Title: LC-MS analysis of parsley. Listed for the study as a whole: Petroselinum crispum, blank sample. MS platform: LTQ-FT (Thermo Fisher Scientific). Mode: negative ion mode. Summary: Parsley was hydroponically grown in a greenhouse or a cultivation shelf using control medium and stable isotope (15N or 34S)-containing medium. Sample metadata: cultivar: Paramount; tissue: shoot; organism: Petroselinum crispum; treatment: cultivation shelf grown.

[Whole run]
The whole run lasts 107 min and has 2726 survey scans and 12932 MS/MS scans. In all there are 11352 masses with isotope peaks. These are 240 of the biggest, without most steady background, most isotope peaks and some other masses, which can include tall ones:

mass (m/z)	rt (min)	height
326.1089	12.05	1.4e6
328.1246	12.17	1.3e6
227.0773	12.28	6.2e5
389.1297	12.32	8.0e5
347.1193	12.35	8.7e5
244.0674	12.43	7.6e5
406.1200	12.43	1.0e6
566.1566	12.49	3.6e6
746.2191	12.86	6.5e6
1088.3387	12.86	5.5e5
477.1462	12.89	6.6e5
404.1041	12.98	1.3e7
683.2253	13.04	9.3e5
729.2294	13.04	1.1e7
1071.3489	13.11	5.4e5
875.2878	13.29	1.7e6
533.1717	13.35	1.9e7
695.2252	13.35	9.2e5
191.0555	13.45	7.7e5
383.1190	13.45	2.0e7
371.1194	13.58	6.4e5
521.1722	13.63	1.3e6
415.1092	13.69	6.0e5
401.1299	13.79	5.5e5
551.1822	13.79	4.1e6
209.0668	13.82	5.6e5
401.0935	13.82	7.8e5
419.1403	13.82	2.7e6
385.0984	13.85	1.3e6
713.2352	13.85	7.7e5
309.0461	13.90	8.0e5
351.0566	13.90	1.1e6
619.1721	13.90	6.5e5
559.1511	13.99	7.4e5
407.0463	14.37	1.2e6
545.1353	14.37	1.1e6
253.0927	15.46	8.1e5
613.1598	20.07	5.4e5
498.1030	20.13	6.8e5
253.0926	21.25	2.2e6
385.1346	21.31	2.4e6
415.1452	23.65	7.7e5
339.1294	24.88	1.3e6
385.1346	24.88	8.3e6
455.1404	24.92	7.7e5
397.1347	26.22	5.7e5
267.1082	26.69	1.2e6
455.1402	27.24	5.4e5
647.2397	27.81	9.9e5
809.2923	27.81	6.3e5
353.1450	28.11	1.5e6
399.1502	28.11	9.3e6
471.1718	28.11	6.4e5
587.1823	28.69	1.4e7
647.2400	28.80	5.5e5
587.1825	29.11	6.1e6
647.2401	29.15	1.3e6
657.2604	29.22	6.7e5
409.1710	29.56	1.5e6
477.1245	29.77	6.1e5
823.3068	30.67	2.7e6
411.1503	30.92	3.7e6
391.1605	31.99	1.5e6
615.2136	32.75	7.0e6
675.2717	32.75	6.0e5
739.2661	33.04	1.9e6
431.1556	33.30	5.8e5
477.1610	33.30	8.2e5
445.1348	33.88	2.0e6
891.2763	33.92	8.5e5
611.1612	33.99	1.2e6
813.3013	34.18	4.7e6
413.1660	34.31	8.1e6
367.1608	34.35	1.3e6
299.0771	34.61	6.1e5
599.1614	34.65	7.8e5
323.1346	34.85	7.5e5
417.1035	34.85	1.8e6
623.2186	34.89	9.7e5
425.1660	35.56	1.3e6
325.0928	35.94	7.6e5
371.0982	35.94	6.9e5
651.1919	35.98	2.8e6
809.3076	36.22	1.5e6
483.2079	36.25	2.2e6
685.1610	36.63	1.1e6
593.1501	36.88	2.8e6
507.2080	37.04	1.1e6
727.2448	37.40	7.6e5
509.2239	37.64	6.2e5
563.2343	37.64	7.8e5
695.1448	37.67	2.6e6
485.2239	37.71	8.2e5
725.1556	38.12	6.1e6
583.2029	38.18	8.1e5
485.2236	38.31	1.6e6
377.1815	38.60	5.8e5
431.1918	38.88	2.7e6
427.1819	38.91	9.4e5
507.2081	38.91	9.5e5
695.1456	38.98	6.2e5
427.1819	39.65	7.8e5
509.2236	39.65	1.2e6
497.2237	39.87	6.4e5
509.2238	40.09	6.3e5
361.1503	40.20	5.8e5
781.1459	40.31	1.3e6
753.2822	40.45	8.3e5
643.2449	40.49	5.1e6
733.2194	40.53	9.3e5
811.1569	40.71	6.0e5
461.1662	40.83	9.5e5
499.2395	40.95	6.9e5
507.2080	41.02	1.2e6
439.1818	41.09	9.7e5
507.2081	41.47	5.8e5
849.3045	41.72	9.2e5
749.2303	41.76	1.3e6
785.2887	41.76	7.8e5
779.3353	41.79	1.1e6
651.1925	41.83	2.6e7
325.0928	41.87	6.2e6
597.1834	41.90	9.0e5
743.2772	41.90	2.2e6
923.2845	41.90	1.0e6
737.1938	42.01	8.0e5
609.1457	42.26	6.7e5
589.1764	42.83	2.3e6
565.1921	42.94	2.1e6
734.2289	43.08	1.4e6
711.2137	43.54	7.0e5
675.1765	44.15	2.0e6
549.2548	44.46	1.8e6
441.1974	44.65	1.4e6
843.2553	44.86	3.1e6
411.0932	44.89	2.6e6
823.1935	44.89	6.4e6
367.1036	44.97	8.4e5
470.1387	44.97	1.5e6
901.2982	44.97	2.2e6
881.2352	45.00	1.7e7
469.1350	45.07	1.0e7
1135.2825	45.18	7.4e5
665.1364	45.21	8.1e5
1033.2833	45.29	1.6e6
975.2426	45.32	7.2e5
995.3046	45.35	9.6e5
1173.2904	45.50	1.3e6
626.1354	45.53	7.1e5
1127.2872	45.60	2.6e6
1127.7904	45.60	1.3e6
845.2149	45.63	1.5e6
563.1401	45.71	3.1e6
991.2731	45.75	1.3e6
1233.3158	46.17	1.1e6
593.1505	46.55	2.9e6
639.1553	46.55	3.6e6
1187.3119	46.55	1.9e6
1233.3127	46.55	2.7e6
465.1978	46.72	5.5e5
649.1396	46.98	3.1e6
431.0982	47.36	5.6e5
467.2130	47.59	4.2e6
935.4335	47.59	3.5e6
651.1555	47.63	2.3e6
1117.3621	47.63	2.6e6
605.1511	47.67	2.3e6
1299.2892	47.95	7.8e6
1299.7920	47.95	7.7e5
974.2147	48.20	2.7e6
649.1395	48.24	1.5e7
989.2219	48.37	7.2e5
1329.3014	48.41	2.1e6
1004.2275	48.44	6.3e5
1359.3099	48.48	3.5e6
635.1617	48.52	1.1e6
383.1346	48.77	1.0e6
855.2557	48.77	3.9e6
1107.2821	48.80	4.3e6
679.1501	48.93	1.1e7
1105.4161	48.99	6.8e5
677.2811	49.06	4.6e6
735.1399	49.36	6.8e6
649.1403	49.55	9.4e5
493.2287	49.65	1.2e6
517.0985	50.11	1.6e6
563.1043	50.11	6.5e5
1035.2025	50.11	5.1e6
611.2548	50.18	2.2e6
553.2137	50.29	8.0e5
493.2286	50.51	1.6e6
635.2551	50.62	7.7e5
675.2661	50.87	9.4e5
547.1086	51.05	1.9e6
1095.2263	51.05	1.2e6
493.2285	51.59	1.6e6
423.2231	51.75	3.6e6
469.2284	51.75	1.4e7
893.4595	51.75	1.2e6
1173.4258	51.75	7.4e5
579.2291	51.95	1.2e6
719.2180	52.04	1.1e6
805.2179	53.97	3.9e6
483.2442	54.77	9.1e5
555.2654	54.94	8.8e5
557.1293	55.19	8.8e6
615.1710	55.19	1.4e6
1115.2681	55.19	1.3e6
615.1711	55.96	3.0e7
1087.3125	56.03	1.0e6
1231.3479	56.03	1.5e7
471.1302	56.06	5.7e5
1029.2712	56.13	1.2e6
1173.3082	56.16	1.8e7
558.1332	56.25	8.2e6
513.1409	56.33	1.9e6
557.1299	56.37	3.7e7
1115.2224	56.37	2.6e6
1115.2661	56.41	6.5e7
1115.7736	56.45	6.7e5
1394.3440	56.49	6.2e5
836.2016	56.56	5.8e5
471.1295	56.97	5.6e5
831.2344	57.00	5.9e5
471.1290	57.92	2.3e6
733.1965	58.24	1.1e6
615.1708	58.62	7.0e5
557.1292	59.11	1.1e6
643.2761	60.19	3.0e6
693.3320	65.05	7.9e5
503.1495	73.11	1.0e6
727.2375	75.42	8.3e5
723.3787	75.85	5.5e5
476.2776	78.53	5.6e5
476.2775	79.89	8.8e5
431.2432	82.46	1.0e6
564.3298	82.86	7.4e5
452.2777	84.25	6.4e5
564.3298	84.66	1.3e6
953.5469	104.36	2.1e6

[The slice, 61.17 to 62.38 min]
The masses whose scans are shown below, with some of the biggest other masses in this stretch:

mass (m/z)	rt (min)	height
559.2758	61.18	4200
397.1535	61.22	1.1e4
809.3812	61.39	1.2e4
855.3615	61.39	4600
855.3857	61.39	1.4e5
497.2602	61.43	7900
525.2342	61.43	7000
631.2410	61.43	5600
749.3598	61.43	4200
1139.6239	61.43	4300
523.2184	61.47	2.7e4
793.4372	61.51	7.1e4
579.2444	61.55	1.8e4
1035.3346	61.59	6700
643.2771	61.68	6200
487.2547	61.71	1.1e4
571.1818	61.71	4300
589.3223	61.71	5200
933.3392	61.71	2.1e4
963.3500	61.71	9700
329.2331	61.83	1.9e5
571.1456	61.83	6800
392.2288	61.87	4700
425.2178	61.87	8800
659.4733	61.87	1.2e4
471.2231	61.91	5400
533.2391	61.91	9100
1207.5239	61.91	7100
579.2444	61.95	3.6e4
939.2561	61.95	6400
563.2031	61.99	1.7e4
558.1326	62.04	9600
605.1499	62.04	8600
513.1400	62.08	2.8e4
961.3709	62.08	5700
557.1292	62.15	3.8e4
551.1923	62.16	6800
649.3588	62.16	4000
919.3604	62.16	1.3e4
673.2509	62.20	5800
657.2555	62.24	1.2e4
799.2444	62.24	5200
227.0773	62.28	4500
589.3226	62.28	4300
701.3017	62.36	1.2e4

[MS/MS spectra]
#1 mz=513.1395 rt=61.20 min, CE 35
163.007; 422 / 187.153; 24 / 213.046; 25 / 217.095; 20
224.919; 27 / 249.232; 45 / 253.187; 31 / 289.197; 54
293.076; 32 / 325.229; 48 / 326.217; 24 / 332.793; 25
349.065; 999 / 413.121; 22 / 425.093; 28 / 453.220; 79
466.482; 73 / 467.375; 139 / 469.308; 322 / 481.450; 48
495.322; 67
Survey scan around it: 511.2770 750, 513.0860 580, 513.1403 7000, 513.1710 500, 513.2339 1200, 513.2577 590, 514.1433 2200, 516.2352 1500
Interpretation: Best ion formula, uncertain: C26H25O11-. May be an in-source fragment. Some main peaks are unassigned, so the spectrum may be mixed.

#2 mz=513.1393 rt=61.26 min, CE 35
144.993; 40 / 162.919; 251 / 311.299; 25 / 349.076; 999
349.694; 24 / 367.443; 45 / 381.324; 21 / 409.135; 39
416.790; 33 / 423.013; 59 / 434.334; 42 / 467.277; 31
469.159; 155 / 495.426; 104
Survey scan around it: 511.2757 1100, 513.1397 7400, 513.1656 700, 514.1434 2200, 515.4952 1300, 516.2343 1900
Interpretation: Best ion formula, uncertain: C26H25O11-. May be an in-source fragment.

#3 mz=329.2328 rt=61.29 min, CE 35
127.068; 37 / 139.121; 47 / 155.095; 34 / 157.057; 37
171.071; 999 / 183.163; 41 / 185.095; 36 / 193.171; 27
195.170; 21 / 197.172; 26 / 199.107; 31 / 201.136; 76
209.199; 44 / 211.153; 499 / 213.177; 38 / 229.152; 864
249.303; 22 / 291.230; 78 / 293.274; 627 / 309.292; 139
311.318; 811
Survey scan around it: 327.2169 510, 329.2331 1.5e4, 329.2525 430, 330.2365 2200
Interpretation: Best ion formula, uncertain: C18H33O5-. A better scan would help confirm this. Some main peaks are unassigned, so the spectrum may be mixed.

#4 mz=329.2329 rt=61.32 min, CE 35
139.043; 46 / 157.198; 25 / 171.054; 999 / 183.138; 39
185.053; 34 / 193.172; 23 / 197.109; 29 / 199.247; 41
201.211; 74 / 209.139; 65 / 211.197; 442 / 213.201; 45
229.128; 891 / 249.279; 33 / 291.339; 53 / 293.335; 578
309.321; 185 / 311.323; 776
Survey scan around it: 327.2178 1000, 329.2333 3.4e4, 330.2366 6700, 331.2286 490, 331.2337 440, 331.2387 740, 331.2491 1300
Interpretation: Best ion formula, uncertain: C18H33O5-. A better scan would help confirm this. Some main peaks are unassigned, so the spectrum may be mixed.

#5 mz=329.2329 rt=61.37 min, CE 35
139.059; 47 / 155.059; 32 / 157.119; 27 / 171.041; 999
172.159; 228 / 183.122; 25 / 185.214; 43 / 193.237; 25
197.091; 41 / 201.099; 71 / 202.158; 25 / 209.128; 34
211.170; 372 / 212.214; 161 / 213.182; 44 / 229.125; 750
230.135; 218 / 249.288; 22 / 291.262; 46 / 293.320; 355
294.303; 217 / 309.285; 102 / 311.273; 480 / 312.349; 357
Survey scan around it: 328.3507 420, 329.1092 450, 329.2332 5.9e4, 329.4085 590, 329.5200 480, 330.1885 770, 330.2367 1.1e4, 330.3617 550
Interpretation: Best ion formula, uncertain: C18H33O5-. Some main peaks are unassigned, so the spectrum may be mixed.

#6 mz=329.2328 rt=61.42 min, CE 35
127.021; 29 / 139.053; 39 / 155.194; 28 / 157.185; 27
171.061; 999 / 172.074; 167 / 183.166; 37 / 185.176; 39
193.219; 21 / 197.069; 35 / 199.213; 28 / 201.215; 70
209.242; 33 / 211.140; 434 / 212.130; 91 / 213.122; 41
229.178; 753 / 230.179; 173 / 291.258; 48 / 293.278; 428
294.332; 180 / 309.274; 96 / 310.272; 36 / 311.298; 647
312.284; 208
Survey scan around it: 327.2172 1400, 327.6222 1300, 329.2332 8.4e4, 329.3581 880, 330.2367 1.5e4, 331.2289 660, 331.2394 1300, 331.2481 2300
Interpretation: Best ion formula, uncertain: C18H33O5-. Some main peaks are unassigned, so the spectrum may be mixed.

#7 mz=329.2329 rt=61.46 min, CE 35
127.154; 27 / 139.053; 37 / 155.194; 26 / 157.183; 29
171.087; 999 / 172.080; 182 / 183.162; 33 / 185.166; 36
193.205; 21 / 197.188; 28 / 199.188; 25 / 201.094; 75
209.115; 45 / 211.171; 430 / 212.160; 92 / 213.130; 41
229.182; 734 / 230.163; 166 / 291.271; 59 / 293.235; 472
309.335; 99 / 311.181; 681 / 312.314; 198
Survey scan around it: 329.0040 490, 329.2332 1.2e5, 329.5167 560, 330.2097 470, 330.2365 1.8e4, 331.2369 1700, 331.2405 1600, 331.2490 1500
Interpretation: Best ion formula, uncertain: C18H33O5-. Some main peaks are unassigned, so the spectrum may be mixed.

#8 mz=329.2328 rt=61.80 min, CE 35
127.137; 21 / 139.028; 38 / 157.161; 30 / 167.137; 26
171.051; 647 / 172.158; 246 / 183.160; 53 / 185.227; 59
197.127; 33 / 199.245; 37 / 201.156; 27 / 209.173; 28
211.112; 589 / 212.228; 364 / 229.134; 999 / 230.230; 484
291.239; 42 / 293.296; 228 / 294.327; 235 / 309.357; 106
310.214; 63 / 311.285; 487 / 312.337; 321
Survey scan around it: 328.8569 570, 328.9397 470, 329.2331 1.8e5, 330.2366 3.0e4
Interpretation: Best ion formula, uncertain: C18H33O5-. Some main peaks are unassigned, so the spectrum may be mixed.

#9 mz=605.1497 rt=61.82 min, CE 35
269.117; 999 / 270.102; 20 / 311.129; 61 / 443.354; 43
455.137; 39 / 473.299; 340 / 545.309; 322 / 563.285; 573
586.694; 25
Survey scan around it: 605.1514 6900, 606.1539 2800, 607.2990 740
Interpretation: Composition C28H29O15-; not identified further. A better scan would help confirm this. Some main peaks are unassigned, so the spectrum may be mixed.

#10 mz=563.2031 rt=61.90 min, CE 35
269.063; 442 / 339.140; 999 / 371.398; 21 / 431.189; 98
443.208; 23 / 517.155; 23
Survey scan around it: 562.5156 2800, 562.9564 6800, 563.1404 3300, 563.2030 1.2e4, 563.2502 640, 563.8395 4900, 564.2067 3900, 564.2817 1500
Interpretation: No formula scored well. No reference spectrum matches. The spectrum may be mixed.

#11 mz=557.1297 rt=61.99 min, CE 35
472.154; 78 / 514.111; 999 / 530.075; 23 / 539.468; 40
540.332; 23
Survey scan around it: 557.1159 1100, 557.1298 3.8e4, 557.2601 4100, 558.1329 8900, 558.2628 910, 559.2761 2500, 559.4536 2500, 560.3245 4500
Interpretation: C27H25O13-; most likely C27H26O13 as [M-H]-. No structure assigned. A better scan would help confirm this.
Peak formulas, by exact mass: m/z 514.111 C25H22O12-•

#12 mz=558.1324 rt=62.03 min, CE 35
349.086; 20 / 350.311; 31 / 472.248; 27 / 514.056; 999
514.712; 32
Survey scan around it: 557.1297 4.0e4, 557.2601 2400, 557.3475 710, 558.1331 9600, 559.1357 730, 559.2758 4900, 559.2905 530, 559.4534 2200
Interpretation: Best ion formula, uncertain: C27H25O13-. The selected precursor is its M+1 isotope peak.

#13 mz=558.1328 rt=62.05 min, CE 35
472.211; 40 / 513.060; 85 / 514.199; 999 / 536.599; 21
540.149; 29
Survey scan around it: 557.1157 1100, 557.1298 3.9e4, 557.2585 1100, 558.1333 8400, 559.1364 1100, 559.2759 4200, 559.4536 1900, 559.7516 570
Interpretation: Best ion formula, uncertain: C27H25O13-. The selected precursor is its M+1 isotope peak.

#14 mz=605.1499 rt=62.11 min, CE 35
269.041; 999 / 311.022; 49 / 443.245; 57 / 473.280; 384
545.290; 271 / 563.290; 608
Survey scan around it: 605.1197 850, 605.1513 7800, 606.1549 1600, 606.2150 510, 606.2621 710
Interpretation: Composition C28H29O15-; not identified further. A better scan would help confirm this. Some main peaks are unassigned, so the spectrum may be mixed.

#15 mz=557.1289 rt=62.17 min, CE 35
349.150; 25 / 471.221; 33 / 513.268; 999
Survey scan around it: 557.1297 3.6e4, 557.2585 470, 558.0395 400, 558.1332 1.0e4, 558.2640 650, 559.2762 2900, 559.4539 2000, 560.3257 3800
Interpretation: Best ion formula, uncertain: C27H25O13-. A better scan would help confirm this. Some main peaks are unassigned, so the spectrum may be mixed.

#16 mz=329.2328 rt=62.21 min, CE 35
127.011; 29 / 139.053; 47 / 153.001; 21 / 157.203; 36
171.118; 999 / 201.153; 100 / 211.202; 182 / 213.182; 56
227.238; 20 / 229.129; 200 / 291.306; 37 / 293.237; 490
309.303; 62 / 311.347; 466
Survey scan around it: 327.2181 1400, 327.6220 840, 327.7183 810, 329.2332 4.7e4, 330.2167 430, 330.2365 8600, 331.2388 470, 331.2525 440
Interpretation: Best ion formula, uncertain: C18H33O5-. Some main peaks are unassigned, so the spectrum may be mixed.

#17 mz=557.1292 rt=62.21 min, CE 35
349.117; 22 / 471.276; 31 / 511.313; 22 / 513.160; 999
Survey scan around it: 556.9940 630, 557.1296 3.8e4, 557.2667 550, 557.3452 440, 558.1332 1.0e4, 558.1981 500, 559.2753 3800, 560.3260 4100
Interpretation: Best ion formula, uncertain: C27H25O13-. A better scan would help confirm this. Some main peaks are unassigned, so the spectrum may be mixed.

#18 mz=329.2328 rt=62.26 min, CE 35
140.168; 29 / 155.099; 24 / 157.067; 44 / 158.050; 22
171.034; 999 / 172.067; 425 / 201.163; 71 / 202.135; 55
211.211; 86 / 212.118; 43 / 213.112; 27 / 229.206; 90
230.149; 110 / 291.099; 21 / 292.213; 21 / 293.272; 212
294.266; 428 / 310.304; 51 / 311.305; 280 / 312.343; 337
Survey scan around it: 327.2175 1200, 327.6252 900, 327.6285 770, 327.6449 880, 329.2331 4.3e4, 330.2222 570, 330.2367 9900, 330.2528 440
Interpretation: Best ion formula, uncertain: C18H33O5-. A better scan would help confirm this. Some main peaks are unassigned, so the spectrum may be mixed.

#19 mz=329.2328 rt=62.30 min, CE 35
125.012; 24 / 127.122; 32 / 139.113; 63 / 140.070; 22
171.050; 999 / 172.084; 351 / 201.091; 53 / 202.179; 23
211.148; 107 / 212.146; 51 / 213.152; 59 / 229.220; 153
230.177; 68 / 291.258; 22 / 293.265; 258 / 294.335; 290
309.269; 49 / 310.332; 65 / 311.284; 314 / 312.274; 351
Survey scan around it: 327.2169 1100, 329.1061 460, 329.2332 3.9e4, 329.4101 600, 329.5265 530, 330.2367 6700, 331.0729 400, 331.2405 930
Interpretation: Best ion formula, uncertain: C18H33O5-. Some main peaks are unassigned, so the spectrum may be mixed.

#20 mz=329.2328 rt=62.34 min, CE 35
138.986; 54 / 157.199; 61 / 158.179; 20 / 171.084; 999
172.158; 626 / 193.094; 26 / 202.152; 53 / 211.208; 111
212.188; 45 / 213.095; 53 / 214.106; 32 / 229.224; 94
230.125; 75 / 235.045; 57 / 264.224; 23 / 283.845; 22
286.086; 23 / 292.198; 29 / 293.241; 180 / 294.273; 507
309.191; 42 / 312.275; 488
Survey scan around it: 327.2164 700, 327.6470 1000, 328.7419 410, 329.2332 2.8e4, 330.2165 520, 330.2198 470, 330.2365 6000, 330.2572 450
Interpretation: Best ion formula, uncertain: C18H33O5-. A better scan would help confirm this. Some main peaks are unassigned, so the spectrum may be mixed.

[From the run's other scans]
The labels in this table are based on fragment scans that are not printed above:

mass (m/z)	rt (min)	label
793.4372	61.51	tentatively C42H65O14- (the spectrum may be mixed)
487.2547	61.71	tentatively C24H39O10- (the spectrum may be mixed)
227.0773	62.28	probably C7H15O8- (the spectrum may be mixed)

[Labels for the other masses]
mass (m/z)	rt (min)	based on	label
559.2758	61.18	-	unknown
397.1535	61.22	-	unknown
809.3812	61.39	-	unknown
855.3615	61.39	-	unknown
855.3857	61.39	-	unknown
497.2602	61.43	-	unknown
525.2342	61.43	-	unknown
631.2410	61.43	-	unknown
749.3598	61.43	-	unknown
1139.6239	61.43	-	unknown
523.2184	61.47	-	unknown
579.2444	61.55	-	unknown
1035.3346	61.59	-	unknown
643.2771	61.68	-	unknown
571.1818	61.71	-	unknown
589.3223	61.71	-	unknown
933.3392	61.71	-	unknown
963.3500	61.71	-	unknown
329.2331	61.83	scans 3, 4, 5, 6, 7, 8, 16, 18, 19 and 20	tentatively C18H33O5- (the spectrum may be mixed), which with 392.2288 and 659.4733 fits [M-H]- of C18H34O5
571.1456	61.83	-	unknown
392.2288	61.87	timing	probably [M+NO3]- of the molecule that gives 329.2331 (tentatively C18H34O5)
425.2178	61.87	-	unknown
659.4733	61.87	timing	probably [2M-H]- of the molecule that gives 329.2331 (tentatively C18H34O5)
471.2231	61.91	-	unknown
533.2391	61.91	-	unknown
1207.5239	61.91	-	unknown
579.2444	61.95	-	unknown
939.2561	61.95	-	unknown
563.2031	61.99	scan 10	unknown
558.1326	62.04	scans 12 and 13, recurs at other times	perhaps an isotope peak of C27H25O13- (perhaps background, or a peak's tail)
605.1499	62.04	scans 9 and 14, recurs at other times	probably C28H29O15- (the spectrum may be mixed) (perhaps background, or a peak's tail)
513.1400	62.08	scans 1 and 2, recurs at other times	tentatively C26H25O11- (the spectrum may be mixed) (perhaps background, or a peak's tail)
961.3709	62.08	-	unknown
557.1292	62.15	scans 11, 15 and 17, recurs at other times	probably C27H26O13 [M-H]- (perhaps background, or a peak's tail)
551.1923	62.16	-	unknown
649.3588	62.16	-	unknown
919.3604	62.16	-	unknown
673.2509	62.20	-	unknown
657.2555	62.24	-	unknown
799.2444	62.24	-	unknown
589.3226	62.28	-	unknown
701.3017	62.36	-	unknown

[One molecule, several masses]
- At 61.83 min, 3 masses probably come from one molecule, C18H34O5: 329.2331 [M-H]-, 392.2288 [M+NO3]- and 659.4733 [2M-H]-.